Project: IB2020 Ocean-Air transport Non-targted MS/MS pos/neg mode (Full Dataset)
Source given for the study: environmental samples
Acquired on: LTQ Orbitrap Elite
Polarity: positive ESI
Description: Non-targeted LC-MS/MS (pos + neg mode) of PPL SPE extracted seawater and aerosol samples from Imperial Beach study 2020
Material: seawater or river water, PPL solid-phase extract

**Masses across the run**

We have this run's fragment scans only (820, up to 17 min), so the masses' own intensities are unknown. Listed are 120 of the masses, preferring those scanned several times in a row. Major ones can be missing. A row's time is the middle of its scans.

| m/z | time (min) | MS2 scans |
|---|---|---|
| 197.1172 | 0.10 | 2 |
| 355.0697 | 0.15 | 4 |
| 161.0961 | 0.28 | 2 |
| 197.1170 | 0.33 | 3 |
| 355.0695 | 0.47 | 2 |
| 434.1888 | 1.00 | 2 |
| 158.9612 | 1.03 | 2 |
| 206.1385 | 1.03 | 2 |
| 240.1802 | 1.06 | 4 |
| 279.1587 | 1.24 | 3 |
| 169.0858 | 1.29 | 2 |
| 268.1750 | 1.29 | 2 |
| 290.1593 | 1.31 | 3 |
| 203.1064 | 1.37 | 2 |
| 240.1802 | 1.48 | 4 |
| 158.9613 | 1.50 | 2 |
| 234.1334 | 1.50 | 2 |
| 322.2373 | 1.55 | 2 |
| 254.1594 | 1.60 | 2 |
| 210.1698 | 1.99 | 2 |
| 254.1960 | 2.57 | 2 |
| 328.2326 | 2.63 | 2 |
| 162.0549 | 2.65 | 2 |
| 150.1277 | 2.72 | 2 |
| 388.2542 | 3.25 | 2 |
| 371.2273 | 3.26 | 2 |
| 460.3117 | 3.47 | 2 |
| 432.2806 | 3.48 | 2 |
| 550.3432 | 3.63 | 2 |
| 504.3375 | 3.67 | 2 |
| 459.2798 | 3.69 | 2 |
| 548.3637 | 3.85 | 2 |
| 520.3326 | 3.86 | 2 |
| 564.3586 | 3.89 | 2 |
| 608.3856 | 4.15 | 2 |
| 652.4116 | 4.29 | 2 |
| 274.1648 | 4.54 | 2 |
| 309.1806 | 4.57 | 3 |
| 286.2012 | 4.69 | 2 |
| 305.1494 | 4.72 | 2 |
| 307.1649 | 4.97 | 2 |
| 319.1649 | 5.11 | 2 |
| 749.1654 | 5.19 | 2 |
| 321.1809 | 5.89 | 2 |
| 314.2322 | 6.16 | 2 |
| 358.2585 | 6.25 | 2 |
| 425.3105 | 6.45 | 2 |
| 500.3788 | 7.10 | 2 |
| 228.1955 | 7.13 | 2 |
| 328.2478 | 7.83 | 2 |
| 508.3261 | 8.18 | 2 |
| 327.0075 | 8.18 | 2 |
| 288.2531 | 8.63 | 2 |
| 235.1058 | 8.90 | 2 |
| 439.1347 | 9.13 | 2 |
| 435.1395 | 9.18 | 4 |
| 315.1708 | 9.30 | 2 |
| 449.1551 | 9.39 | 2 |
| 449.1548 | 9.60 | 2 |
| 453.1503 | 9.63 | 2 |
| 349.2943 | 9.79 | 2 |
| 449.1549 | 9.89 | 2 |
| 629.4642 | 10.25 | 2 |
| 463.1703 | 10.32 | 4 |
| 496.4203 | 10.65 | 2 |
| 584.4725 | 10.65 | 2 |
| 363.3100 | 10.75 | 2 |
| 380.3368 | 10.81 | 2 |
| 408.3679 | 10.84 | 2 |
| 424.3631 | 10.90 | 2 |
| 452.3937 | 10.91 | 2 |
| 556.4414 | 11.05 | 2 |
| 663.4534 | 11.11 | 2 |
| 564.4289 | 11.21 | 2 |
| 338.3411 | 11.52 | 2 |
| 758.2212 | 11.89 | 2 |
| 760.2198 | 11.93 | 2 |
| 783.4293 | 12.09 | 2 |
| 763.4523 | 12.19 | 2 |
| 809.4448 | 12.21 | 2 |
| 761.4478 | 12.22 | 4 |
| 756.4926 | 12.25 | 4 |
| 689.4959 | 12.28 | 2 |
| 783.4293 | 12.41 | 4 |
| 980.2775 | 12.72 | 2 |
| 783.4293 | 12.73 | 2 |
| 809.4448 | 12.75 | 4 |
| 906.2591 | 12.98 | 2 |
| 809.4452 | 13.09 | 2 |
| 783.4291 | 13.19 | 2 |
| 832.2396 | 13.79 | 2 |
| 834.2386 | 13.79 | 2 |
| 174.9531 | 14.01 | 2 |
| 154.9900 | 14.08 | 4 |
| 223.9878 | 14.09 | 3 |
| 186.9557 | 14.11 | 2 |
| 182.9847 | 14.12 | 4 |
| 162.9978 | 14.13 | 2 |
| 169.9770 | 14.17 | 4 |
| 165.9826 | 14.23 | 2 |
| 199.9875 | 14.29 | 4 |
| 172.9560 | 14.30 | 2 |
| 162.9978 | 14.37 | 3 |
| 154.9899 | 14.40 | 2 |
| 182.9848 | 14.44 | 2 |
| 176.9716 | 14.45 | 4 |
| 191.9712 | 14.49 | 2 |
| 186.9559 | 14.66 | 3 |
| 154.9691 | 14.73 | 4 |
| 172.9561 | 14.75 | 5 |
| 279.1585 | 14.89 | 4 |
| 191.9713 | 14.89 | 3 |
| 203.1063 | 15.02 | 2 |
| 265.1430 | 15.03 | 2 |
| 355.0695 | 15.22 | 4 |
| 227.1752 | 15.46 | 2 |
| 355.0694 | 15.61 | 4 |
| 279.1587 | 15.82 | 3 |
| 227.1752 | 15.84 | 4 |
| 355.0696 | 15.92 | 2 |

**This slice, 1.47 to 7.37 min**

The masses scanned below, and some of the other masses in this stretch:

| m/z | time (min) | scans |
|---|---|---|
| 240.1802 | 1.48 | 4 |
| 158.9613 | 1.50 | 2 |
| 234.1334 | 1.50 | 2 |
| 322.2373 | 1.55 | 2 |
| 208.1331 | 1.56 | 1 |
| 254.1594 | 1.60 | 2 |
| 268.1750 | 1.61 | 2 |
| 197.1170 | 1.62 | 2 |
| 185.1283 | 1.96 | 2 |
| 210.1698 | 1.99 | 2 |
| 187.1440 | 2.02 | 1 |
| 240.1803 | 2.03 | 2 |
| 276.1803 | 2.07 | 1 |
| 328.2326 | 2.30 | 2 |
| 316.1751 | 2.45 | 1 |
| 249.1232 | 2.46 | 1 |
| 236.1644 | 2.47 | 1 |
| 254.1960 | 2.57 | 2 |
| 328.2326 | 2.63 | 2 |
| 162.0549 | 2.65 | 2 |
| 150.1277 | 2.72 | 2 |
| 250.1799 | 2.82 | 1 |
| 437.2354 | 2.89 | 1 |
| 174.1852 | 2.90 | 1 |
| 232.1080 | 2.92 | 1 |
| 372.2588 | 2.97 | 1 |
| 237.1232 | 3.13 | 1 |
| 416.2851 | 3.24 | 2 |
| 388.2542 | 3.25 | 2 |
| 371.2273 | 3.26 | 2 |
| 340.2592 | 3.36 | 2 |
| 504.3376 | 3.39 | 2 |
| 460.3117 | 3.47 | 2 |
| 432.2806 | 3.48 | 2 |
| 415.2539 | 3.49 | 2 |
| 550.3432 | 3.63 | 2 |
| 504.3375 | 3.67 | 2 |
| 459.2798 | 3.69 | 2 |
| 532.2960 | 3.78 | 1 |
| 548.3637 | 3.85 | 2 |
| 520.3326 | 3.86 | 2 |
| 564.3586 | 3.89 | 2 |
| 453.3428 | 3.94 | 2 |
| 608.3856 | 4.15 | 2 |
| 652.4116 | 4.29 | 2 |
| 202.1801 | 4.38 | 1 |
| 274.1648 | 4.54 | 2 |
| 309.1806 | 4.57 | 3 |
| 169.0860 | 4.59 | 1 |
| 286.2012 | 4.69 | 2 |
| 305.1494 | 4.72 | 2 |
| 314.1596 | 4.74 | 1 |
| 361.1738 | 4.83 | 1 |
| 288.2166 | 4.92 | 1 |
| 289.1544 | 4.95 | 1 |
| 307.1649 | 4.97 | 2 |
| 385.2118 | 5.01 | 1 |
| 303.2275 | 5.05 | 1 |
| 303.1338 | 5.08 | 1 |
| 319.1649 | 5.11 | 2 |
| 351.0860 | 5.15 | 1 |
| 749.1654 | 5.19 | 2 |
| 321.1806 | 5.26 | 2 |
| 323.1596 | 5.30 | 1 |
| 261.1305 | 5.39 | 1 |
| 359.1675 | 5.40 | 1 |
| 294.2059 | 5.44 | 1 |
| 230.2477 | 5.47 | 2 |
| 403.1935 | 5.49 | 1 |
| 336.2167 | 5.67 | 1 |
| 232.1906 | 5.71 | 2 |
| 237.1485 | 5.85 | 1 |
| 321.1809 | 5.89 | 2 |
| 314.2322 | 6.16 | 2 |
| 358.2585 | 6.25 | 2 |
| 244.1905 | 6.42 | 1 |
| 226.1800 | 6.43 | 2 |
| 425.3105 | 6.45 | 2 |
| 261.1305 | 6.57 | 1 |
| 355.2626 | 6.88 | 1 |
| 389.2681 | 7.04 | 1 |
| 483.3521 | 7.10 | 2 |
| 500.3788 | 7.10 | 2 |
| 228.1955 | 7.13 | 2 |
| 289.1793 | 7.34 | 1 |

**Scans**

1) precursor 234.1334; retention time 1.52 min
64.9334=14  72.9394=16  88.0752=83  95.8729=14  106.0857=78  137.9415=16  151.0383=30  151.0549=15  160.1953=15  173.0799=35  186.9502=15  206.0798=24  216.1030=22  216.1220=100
Ion C10H20NO5+, likely [M+H]+ of C10H19NO5; structure open.
Peak formulas, by exact mass: 88.0752 C4H10NO+ | 106.0857 C4H12NO2+ | 173.0799 C8H13O4+ (C2H7NO lost) | 216.1220 C10H18NO4+ (H2O lost)

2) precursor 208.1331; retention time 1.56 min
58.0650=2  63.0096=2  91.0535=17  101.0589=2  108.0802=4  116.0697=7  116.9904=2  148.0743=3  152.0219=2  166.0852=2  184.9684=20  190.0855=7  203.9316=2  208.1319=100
Best ion formula, uncertain: C12H18NO2+.
Peak formulas, by exact mass: 58.0650 C3H8N+ | 91.0535 C7H7+ | 101.0589 C5H9O2+ | 108.0802 C7H10N+ | 116.0697 C5H10NO2+ (C7H8 lost) | 148.0743 C9H10NO+ (C3H8O lost) | 166.0852 C9H12NO2+ (C3H6 lost) | 208.1319 C12H18NO2+ precursor

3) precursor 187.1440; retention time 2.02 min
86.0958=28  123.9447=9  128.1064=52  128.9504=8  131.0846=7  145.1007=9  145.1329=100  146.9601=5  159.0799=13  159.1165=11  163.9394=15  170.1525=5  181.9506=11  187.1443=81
Tentatively N-(5-acetamidopentyl)acetamide, CC(=O)NCCCCCNC(C)=O (C9H18N2O2, [M+H]+). This spectrum alone may not be enough to confirm it.
Peak formulas, by exact mass: 86.0958 C5H12N+ | 128.1064 C7H14NO+ (C2H5NO lost) | 145.1329 C7H17N2O+ (C2H2O lost) | 187.1443 C9H19N2O2+ precursor
Chance of each structure for C9H18N2O2 [M+H]+: N-(5-acetamidopentyl)acetamide, CC(=O)NCCCCCNC(C)=O, p=0.66 | other, p=0.34

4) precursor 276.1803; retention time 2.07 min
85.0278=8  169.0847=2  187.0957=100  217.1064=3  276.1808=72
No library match. Ranked ion formulas (unconfirmed): C13H26NO5+, score 0.69. Under C13H26NO5+: assigned ions: 187.0957 C9H15O4+, 85.0278 C4H5O2+.

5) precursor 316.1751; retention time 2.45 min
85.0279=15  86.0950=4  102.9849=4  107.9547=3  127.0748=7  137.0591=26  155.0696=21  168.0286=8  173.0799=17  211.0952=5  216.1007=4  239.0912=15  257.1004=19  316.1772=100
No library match. No formula scored well. Mass differences fit C3H9N to 257.1004. Low-mass fragments fit 155.0696 C8H11O3+, 127.0748 C7H11O2+, 85.0279 C4H5O2+.

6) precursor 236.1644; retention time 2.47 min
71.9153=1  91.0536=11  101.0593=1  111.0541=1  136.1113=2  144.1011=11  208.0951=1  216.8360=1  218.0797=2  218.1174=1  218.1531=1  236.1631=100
Composition C14H22NO2+; not identified further.
Peak formulas, by exact mass: 91.0536 C7H7+ | 101.0593 C5H9O2+ | 136.1113 C9H14N+ | 144.1011 C7H14NO2+ (C7H8 lost) | 218.1531 C14H20NO+ (H2O lost) | 236.1631 C14H22NO2+ precursor
Chance of each structure for C14H22NO2 [M]+: C[N+](C)(CCCCC(=O)O)Cc1ccccc1 (in silico), p=0.17 | other, p=0.83

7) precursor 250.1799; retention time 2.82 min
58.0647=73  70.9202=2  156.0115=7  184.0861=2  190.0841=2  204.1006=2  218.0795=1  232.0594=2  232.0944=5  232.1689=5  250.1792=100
Tentatively N,O-Desmethyltramadol, CN(C)CC1CCCCC1(O)c1cccc(O)c1 (C15H23NO2, [M+H]+).
Peak formulas, by exact mass: 58.0647 C3H8N+ | 232.1689 C15H22NO+ (H2O lost) | 250.1792 C15H24NO2+ precursor
Chance of each structure for C15H23NO2 [M+H]+: N,O-Desmethyltramadol, CN(C)CC1CCCCC1(O)c1cccc(O)c1, p=0.67 | other, p=0.33

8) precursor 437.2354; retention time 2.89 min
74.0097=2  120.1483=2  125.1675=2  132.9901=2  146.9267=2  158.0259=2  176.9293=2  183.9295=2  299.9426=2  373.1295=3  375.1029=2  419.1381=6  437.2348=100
Composition C18H38NaO10+; not identified further. This ion alone may not settle the call.

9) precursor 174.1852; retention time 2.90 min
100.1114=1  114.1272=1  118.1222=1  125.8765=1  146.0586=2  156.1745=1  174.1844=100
Composition C10H24NO+; not identified further.
Peak formulas, by exact mass: 100.1114 C6H14N+ (C4H10O lost) | 114.1272 C7H16N+ (C3H8O lost) | 118.1222 C6H16NO+ (C4H8 lost) | 156.1745 C10H22N+ (H2O lost) | 174.1844 C10H24NO+ precursor

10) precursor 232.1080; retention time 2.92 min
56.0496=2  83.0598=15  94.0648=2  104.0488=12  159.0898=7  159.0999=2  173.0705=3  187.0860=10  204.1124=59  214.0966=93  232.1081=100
Putatively 4-Formylaminoantipyrine (C12H13N3O2, [M+H]+): c1(C)c(NC=O)c(=O)n(-c2ccccc2)n1C A positional isomer or stereoisomer could give the same spectrum.
Peak formulas, by exact mass: 56.0496 C3H6N+ | 83.0598 C4H7N2+ | 94.0648 C6H8N+ | 104.0488 C7H6N+ | 173.0705 C10H9N2O+ (C2H5NO lost) | 187.0860 C11H11N2O+ (CH3NO lost) | 204.1124 C11H14N3O+ (CO lost) | 214.0966 C12H12N3O+ (H2O lost) | 232.1081 C12H14N3O2+ precursor

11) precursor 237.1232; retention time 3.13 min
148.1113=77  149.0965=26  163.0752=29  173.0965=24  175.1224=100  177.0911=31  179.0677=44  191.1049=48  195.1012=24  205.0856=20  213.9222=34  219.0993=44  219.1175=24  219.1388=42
Best ion formula, uncertain: C12H17N2O3+.

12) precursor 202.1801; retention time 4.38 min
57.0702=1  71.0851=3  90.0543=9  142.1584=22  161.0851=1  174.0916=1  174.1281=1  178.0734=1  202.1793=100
Ion C11H24NO2+, likely [M+H]+ of C11H23NO2; structure open.
Peak formulas, by exact mass: 71.0851 C5H11+ | 90.0543 C3H8NO2+ | 142.1584 C9H20N+ (C2H4O2 lost) | 202.1793 C11H24NO2+ precursor
Chance of each structure for C11H23NO2 [M+H]+: CCCCCC(CC)NC(C)C(=O)O, p=0.20 | 3-(octylamino)propanoic acid, CCCCCCCCNCCC(=O)O, p=0.05 | other, p=0.75

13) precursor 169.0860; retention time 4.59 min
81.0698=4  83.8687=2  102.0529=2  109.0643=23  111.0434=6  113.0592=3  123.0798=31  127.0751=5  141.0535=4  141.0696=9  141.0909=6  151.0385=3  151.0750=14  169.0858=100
Ion C9H13O3+, likely [M+H]+ of C9H12O3; structure open.
Peak formulas, by exact mass: 81.0698 C6H9+ (C3H4O3 lost) | 109.0643 C7H9O+ (C2H4O2 lost) | 111.0434 C6H7O2+ (C3H6O lost) | 113.0592 C6H9O2+ (C3H4O lost) | 123.0798 C8H11O+ (CH2O2 lost) | 127.0751 C7H11O2+ (C2H2O lost) | 141.0535 C7H9O3+ (C2H4 lost) | 141.0909 C8H13O2+ (CO lost) | 151.0750 C9H11O2+ (H2O lost) | 169.0858 C9H13O3+ precursor
Chance of each structure for C9H12O3 [M+H]+: 3-methyl-2-(3-oxobutyl)-2H-furan-5-one, CC(=O)CCC1OC(=O)C=C1C, p=0.11 | 3,5-dimethyl-5-(2-oxopropyl)furan-2-one, CC(=O)CC1(C)C=C(C)C(=O)O1, p=0.04 | 8-oxaspiro[4.5]decane-7,9-dione, O=C1CC2(CCCC2)CC(=O)O1, p=0.03 | other, p=0.82

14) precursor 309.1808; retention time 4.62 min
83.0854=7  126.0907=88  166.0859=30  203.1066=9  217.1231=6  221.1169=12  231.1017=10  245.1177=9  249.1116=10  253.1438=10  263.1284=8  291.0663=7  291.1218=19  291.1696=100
Composition C16H25N2O4+; not identified further.
Peak formulas, by exact mass: 83.0854 C6H11+ | 126.0907 C7H12NO+ | 166.0859 C9H12NO2+ | 221.1169 C13H17O3+ (C3H8N2O lost) | 249.1116 C14H17O4+ (C2H8N2 lost) | 291.1696 C16H23N2O3+ (H2O lost)

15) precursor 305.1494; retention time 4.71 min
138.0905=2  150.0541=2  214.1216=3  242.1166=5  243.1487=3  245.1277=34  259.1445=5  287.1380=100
Ion C16H21N2O4+, likely [M+H]+ of C16H20N2O4; structure open.
Peak formulas, by exact mass: 242.1166 C15H16NO2+ (CH5NO2 lost) | 245.1277 C14H17N2O2+ (C2H4O2 lost) | 287.1380 C16H19N2O3+ (H2O lost)
Chance of each structure for C16H20N2O4 [M+H]+: CCC1=C(C=C2NC(=O)C(CCC(=O)O)=C2C)NC(=O)C1C, p=0.15 | CCC1C(=O)NC(C=C2NC(=O)C(CCC(=O)O)=C2C)=C1C, p=0.14 | other, p=0.71

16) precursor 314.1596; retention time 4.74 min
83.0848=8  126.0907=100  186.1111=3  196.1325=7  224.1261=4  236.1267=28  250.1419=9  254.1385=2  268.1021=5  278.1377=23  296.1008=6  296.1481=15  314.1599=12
Composition C15H24NO6+; not identified further. Class: Carboxylic acids and derivatives.
Peak formulas, by exact mass: 83.0848 C6H11+ | 126.0907 C7H12NO+ | 196.1325 C11H18NO2+ | 236.1267 C13H18NO3+ (C2H6O3 lost) | 250.1419 C14H20NO3+ (CH2O2 + H2O lost) | 278.1377 C15H20NO4+ (2 H2O lost) | 296.1481 C15H22NO5+ (H2O lost) | 314.1599 C15H24NO6+ precursor

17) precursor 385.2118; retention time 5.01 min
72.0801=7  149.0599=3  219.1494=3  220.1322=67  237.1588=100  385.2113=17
Composition C22H29N2O4+; not identified further.
Peak formulas, by exact mass: 72.0801 C4H10N+ | 220.1322 C13H18NO2+ | 237.1588 C13H21N2O2+ | 385.2113 C22H29N2O4+ precursor

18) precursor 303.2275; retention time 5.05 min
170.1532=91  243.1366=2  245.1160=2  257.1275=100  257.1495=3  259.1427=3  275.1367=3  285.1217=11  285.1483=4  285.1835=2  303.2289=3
Best ion formula, uncertain: C15H31N2O4+.

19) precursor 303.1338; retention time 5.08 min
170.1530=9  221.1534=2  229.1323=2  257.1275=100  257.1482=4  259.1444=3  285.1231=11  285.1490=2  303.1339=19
Ion C16H19N2O4+, likely [M+H]+ of C16H18N2O4; structure open.
Peak formulas, by exact mass: 257.1275 C15H17N2O2+ (CH2O2 lost) | 303.1339 C16H19N2O4+ precursor
Chance of each structure for C16H18N2O4 [M+H]+: C=CC1=C(C)C(=CC2=C(C)C(CCC(=O)O)C(=O)N2)NC1=O, p=0.10 | CCC1=C(C)C(=O)NC1=CC1=NC(=O)C(CCC(=O)O)=C1C (in silico), p=0.07 | other, p=0.83

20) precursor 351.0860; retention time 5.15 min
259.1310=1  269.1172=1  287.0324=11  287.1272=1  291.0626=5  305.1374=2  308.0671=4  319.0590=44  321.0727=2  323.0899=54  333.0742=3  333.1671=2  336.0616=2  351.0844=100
Composition C20H15O6+; not identified further.
Peak formulas, by exact mass: 291.0626 C18H11O4+ (C2H4O2 lost) | 319.0590 C19H11O5+ (CH4O lost) | 323.0899 C19H15O5+ (CO lost) | 333.0742 C20H13O5+ (H2O lost) | 351.0844 C20H15O6+ precursor

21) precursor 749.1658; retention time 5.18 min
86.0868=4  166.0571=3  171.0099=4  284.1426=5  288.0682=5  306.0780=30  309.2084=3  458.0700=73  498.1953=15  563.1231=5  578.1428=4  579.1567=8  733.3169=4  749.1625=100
Composition C37H37N2O9S3+; not identified further.
Peak formulas, by exact mass: 171.0099 C7H7O3S+ | 306.0780 C15H16NO4S+ | 458.0700 C22H20NO6S2+ | 498.1953 C30H30N2O3S+• | 749.1625 C37H37N2O9S3+ precursor

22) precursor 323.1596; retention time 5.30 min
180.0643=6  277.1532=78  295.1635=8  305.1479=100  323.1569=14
Ion C16H23N2O5+, likely [M+H]+ of C16H22N2O5; structure open.
Peak formulas, by exact mass: 180.0643 C9H10NO3+ | 277.1532 C15H21N2O3+ (CH2O2 lost) | 295.1635 C15H23N2O4+ (CO lost) | 305.1479 C16H21N2O4+ (H2O lost) | 323.1569 C16H23N2O5+ precursor

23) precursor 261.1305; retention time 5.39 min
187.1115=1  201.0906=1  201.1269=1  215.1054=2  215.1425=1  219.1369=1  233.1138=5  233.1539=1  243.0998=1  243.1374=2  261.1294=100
Composition C10H22NaO6+; not identified further. This ion alone may not settle the call.

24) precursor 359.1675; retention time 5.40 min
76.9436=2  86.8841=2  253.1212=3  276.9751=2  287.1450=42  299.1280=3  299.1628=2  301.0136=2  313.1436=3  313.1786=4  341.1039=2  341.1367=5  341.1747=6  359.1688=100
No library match. Ranked ion formulas (unconfirmed): C21H27O3S+, score 0.14.

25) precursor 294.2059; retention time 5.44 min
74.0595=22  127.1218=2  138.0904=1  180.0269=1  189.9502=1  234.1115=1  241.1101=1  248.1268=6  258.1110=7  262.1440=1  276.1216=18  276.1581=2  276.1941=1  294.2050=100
Composition C17H28NO3+; not identified further.

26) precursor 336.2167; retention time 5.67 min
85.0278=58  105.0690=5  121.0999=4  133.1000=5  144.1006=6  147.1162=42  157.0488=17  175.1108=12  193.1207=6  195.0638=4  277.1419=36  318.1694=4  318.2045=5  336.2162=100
Tentatively the lipid CAR 12:4 (C19H29NO4, [M+H]+).
Peak formulas, by exact mass: 85.0278 C4H5O2+ | 105.0690 C8H9+ | 121.0999 C9H13+ | 133.1000 C10H13+ | 144.1006 C7H14NO2+ | 147.1162 C11H15+ | 157.0488 C7H9O4+ | 175.1108 C12H15O+ | 193.1207 C12H17O2+ | 195.0638 C10H11O4+ | 277.1419 C16H21O4+ (C3H9N lost) | 318.2045 C19H28NO3+ (H2O lost) | 336.2162 C19H30NO4+ precursor

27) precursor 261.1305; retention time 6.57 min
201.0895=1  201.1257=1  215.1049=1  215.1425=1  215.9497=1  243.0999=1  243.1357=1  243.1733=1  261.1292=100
Composition C10H22NaO6+; not identified further. This ion alone may not settle the call.

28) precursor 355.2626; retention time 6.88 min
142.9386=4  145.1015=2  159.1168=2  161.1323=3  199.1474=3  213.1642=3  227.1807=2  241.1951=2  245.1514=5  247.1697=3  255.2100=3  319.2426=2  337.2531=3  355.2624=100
Composition C24H35O2+; not identified further.

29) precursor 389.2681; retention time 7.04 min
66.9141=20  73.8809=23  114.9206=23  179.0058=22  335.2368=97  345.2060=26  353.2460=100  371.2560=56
Ion C24H37O4+, likely [M+H]+ of C24H36O4; structure open.

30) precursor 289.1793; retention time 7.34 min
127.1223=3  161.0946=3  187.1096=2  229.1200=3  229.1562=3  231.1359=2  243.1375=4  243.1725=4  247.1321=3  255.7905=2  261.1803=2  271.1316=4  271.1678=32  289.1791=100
Ion C18H25O3+, likely [M+H]+ of C18H24O3; structure open.
Peak formulas, by exact mass: 161.0946 C11H13O+ | 231.1359 C15H19O2+ (C3H6O lost) | 243.1375 C16H19O2+ (C2H6O lost) | 243.1725 C17H23O+ (CH2O2 lost) | 247.1321 C15H19O3+ (C3H6 lost) | 271.1678 C18H23O2+ (H2O lost) | 289.1791 C18H25O3+ precursor

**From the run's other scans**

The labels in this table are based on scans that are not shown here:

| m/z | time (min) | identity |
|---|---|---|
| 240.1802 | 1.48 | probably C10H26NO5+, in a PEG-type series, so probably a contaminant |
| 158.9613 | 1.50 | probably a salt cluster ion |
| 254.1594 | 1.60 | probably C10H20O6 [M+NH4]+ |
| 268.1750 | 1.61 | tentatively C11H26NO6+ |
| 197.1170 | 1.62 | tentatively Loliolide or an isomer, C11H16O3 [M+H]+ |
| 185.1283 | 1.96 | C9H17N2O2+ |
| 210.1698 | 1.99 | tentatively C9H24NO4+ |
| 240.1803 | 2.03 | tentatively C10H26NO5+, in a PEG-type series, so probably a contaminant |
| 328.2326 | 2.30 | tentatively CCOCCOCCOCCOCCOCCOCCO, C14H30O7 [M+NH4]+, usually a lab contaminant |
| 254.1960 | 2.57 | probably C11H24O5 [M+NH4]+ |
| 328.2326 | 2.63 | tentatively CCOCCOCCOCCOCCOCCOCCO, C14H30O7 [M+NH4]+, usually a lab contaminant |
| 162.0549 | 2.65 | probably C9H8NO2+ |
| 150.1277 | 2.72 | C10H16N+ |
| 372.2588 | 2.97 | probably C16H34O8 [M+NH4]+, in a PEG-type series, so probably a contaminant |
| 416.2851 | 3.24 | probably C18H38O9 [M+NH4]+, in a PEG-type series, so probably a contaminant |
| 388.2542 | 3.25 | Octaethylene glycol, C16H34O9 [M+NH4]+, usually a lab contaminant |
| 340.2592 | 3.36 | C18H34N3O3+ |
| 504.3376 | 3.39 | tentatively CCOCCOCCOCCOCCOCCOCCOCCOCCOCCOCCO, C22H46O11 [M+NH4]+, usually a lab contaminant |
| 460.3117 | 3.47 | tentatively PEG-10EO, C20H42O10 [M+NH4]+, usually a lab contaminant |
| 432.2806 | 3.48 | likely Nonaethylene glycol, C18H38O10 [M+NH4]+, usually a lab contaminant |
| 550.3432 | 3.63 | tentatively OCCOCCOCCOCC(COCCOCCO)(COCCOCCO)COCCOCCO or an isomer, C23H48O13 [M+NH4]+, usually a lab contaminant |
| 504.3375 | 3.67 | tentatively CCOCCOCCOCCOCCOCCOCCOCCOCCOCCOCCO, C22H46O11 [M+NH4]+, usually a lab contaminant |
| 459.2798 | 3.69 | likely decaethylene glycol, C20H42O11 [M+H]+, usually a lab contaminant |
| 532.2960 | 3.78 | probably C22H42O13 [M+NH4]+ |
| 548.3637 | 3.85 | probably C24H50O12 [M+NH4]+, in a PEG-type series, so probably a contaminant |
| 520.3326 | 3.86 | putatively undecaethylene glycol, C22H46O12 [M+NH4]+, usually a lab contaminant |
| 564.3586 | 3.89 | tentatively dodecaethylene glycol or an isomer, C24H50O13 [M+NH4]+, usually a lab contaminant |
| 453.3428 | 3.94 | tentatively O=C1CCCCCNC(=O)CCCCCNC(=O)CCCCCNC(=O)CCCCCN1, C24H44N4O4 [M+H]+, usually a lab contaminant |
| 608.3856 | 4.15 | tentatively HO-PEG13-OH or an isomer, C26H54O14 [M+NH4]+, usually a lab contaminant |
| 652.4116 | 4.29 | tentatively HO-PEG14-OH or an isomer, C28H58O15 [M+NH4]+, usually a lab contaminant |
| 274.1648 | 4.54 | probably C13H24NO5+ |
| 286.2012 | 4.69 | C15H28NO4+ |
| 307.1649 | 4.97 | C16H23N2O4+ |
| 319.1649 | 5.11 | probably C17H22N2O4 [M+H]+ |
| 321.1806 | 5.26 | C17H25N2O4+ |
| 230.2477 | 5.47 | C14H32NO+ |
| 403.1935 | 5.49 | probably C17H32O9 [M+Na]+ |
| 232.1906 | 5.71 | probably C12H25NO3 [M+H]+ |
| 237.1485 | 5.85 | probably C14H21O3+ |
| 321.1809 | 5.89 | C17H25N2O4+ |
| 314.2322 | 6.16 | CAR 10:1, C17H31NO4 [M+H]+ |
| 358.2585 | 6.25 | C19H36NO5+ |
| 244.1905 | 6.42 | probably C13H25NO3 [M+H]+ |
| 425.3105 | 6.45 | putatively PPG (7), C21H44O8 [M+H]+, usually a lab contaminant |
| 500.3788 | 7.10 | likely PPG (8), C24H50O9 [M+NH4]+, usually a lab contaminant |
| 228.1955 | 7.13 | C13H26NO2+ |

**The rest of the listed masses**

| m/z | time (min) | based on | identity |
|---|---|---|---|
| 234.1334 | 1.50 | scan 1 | probably C10H19NO5 [M+H]+ |
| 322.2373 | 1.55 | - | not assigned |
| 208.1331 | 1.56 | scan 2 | tentatively C12H18NO2+ |
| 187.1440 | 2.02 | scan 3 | tentatively N-(5-acetamidopentyl)acetamide, C9H18N2O2 [M+H]+ |
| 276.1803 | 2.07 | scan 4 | not assigned |
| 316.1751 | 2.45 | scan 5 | not assigned |
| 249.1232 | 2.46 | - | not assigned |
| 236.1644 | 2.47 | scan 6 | C14H22NO2+ |
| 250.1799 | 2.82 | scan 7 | tentatively N,O-Desmethyltramadol, C15H23NO2 [M+H]+ |
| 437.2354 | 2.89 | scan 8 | probably C18H38NaO10+ |
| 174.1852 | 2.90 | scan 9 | C10H24NO+ |
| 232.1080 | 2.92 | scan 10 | putatively 4-Formylaminoantipyrine, C12H13N3O2 [M+H]+ |
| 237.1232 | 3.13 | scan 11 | tentatively C12H17N2O3+ |
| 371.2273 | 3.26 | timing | probably [M+H]+ of the molecule that gives 388.2542 (Octaethylene glycol), usually a lab contaminant |
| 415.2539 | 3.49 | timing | probably [M+H]+ of the molecule that gives 432.2806 (likely Nonaethylene glycol), usually a lab contaminant |
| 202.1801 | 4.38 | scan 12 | probably C11H23NO2 [M+H]+ |
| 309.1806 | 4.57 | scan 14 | C16H25N2O4+ |
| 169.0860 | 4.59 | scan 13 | probably C9H12O3 [M+H]+ |
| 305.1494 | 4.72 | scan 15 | probably C16H20N2O4 [M+H]+ |
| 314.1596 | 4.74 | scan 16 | C15H24NO6+ |
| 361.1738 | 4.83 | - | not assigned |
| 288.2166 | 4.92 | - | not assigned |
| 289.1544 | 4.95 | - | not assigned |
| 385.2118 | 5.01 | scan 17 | C22H29N2O4+ |
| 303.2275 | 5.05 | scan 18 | tentatively C15H31N2O4+ |
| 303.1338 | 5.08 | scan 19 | probably C16H18N2O4 [M+H]+ |
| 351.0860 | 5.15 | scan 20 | C20H15O6+ |
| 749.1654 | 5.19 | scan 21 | C37H37N2O9S3+ |
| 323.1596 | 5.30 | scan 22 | probably C16H22N2O5 [M+H]+ |
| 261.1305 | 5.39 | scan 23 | probably C10H22NaO6+ |
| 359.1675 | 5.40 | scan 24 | not assigned |
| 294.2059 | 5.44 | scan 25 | probably C17H28NO3+ |
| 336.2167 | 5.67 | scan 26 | tentatively CAR 12:4, C19H29NO4 [M+H]+ |
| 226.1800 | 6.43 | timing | probably [M+H-H2O]+ of the molecule that gives 244.1905 (C13H25NO3) |
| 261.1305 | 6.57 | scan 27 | probably C10H22NaO6+ |
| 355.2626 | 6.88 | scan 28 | probably C24H35O2+ |
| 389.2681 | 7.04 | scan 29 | probably C24H36O4 [M+H]+ |
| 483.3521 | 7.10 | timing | probably [M+H]+ of the molecule that gives 500.3788 (likely PPG (8)), usually a lab contaminant |
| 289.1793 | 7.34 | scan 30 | probably C18H24O3 [M+H]+ |

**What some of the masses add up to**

- At 3.25 min, 2 masses probably come from one molecule, Octaethylene glycol (C16H34O9), usually a lab contaminant: 388.2542 [M+NH4]+ and 371.2273 [M+H]+.
- At 3.48 min, 2 masses probably come from one molecule, likely Nonaethylene glycol (C18H38O10), usually a lab contaminant: 432.2806 [M+NH4]+ and 415.2539 [M+H]+.
- At 6.42 min, 2 masses probably come from one molecule, C13H25NO3: 244.1905 [M+H]+ and 226.1800 [M+H-H2O]+.
- At 7.10 min, 2 masses probably come from one molecule, likely PPG (8) (C24H50O9), usually a lab contaminant: 500.3788 [M+NH4]+ and 483.3521 [M+H]+.